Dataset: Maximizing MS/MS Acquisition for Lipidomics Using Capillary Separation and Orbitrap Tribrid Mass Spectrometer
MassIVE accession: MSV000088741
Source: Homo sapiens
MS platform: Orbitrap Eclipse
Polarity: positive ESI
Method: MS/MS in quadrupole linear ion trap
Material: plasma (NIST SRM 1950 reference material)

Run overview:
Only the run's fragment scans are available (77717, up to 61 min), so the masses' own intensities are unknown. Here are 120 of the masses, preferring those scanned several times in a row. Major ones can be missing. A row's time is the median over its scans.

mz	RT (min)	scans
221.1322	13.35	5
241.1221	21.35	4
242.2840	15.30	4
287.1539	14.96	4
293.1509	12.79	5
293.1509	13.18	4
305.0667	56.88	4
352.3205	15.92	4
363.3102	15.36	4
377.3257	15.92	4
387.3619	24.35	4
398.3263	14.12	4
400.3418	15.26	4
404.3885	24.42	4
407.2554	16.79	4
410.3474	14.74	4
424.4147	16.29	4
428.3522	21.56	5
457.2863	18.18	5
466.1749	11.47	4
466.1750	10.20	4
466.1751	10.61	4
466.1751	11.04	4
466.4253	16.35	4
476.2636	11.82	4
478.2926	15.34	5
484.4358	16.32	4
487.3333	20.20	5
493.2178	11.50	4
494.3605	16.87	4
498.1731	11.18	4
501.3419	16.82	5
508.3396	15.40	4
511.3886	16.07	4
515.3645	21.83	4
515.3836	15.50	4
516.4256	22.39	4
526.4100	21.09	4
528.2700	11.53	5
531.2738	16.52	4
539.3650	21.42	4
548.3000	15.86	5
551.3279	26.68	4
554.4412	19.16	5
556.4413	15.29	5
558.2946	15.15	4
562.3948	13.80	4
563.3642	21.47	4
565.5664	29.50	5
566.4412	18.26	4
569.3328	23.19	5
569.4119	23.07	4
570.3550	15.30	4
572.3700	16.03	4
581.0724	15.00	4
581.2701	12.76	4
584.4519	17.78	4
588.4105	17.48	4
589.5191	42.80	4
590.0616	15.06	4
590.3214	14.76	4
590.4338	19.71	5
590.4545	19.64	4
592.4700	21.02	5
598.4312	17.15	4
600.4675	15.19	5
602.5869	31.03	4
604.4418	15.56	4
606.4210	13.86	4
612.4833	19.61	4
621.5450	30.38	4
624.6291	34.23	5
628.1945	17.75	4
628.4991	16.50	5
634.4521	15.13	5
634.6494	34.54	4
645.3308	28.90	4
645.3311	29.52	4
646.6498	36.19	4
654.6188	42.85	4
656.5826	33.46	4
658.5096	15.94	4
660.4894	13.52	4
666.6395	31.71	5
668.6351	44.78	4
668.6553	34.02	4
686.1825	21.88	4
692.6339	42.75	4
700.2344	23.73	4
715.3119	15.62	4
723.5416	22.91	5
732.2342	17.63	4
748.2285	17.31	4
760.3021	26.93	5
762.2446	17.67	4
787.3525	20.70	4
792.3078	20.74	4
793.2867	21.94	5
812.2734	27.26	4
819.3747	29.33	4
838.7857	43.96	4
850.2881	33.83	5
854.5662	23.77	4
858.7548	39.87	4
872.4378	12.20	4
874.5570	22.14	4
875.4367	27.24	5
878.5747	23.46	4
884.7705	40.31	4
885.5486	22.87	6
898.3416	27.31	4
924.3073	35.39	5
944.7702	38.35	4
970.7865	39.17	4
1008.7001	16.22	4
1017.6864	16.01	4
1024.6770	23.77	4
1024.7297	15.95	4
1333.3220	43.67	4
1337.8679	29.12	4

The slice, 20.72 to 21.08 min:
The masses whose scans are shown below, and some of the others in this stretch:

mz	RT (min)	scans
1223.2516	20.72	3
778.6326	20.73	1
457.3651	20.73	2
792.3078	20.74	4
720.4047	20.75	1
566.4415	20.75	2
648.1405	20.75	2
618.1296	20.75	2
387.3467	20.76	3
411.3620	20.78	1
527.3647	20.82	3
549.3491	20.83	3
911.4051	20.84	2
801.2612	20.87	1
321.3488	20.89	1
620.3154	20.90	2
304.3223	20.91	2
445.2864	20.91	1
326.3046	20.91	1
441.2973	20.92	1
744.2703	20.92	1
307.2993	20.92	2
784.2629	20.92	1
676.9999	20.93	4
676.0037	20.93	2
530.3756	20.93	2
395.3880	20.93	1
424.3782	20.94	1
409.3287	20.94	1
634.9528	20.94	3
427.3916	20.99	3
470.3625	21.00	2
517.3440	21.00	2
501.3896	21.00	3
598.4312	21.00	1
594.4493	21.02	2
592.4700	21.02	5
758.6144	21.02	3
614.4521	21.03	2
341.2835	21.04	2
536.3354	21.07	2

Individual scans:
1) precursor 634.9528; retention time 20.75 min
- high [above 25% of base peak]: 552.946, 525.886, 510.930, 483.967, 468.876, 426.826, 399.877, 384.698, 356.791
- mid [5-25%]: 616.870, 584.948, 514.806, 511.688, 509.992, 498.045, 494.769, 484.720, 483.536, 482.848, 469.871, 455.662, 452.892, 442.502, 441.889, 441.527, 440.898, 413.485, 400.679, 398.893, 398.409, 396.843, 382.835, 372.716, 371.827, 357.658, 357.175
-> Reads as inorganic or metal-containing ion.

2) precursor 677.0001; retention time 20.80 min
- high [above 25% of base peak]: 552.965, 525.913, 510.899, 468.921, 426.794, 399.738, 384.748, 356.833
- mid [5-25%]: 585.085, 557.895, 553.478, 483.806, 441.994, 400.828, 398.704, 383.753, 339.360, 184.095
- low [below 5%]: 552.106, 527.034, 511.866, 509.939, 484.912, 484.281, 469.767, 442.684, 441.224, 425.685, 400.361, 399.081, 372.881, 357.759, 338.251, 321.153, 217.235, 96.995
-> Reads as inorganic or metal-containing ion.

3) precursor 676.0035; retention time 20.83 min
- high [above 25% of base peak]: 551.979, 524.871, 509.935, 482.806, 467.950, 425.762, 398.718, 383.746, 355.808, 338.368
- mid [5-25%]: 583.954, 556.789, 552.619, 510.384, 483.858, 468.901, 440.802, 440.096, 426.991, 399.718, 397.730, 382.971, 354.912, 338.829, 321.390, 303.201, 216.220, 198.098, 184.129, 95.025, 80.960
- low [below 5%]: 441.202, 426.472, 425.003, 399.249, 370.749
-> Reads as inorganic or metal-containing ion.

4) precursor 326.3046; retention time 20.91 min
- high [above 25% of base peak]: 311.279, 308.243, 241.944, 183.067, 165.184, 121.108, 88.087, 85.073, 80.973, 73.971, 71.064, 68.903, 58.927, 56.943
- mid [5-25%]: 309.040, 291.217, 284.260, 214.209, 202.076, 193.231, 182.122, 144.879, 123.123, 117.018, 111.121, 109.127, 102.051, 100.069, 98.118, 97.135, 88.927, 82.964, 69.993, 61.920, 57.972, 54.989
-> Ion formula probably C20H40NO2+. A better scan would help confirm this.

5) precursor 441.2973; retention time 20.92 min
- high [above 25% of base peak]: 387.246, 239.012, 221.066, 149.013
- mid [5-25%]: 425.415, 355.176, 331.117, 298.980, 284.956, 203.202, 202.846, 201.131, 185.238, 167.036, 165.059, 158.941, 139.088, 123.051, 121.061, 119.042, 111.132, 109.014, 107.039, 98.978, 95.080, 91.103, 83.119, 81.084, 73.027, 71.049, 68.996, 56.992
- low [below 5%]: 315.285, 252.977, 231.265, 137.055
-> The ion is C26H42NaO4+. Another ion of the same compound would help confirm this. Much of the strong signal is not assigned to this ion.

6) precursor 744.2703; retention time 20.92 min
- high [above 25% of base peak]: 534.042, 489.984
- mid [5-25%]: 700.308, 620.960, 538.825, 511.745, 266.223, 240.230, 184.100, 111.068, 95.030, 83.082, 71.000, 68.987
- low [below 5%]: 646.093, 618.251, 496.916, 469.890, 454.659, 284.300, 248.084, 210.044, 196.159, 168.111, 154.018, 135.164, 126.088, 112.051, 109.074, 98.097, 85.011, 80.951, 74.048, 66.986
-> Ion formula probably C33H46NO18+. A better scan would help confirm this.
Fragment ions: m/z 489.984 C16H10O18+•

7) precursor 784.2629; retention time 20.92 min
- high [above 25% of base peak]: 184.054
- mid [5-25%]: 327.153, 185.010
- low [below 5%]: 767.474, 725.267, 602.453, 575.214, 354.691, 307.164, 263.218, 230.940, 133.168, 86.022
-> Ion formula probably C33H47NNaO19+. Another ion of the same compound would help confirm this.

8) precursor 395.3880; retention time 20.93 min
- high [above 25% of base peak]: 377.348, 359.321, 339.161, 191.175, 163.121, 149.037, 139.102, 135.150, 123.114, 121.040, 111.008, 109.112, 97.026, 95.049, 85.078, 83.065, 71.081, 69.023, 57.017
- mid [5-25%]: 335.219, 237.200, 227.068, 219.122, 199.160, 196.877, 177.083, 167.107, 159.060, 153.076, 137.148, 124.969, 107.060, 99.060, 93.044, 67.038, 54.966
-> No confident formula. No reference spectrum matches.

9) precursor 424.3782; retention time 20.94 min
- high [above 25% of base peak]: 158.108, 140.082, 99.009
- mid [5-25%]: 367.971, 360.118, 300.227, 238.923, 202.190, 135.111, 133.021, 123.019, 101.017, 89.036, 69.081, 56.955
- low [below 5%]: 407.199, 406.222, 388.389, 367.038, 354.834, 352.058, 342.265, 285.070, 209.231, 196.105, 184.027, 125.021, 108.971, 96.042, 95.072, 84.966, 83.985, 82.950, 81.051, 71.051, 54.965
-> Ion formula probably C26H50NO3+.
Fragment ions: m/z 158.108 C12H14+•

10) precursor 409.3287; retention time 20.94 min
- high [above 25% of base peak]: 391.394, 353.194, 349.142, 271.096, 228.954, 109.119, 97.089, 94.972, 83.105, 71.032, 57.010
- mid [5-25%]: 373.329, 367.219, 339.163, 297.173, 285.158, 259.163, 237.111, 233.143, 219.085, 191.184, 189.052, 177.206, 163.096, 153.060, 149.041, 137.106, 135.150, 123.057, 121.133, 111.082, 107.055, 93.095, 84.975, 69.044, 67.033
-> No confident formula. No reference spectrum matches.

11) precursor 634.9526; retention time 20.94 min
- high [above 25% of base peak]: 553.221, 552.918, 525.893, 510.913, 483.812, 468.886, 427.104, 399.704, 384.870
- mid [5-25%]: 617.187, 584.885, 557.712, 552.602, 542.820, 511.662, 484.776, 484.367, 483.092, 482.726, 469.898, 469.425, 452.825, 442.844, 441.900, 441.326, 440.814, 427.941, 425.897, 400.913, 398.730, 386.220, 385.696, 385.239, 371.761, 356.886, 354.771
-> Reads as inorganic or metal-containing ion.

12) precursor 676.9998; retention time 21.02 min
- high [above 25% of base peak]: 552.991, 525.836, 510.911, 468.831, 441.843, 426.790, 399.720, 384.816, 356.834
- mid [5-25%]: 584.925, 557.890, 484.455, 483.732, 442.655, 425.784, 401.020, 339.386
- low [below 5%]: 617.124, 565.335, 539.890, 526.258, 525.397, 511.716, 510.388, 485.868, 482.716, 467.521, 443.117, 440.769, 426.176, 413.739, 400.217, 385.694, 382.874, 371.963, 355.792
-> Reads as inorganic or metal-containing ion.

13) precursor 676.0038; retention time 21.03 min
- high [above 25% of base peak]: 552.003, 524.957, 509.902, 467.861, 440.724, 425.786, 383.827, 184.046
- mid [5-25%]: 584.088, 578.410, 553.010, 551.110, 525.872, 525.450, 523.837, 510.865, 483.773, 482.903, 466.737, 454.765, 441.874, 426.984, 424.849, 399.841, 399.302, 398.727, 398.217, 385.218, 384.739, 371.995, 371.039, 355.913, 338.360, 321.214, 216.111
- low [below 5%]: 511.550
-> Reads as inorganic or metal-containing ion.

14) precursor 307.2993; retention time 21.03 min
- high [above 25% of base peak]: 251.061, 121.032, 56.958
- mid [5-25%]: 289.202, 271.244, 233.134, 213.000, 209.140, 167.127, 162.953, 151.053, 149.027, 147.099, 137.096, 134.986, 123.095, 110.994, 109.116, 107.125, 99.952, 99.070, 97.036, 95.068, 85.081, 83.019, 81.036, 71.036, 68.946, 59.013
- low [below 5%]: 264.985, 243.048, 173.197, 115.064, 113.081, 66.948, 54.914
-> No confident formula. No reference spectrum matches.

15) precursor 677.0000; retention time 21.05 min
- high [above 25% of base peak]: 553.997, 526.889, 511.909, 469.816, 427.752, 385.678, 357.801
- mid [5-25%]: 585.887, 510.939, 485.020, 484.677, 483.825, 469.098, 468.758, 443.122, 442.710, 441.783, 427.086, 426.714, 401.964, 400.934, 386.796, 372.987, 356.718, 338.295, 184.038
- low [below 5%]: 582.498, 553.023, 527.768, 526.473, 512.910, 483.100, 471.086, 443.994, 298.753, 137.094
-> Reads as inorganic or metal-containing ion.

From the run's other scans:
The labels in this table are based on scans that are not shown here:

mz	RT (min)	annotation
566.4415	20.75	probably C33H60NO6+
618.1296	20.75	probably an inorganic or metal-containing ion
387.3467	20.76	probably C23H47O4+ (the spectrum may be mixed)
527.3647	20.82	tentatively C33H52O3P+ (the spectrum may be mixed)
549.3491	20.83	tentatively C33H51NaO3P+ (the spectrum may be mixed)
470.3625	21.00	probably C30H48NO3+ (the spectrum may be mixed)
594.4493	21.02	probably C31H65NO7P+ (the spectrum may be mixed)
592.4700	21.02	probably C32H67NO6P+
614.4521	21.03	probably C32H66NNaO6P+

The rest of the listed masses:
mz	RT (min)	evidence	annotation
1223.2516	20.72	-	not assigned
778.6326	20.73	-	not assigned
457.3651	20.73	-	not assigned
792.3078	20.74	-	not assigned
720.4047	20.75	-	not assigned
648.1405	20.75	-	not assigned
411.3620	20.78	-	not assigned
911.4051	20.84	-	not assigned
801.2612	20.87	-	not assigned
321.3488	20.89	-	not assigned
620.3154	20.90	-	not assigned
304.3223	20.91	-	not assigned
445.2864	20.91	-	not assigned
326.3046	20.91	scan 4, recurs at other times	tentatively C20H40NO2+ (perhaps background, or a peak's tail)
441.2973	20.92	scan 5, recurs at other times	probably C26H42NaO4+ (the spectrum may be mixed) (perhaps background, or a peak's tail)
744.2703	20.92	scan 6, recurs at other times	tentatively C33H46NO18+ (perhaps background, or a peak's tail)
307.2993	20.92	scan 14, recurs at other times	not assigned (perhaps background, or a peak's tail)
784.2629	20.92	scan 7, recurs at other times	tentatively C33H47NNaO19+ (perhaps background, or a peak's tail)
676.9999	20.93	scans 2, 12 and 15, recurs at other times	probably an inorganic or metal-containing ion (perhaps background, or a peak's tail)
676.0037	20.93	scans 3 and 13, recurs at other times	probably an inorganic or metal-containing ion (perhaps background, or a peak's tail)
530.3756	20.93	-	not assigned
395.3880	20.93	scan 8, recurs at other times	not assigned (perhaps background, or a peak's tail)
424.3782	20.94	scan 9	tentatively C26H50NO3+
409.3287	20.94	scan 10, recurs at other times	not assigned (perhaps background, or a peak's tail)
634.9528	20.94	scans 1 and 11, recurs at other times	probably an inorganic or metal-containing ion (perhaps background, or a peak's tail)
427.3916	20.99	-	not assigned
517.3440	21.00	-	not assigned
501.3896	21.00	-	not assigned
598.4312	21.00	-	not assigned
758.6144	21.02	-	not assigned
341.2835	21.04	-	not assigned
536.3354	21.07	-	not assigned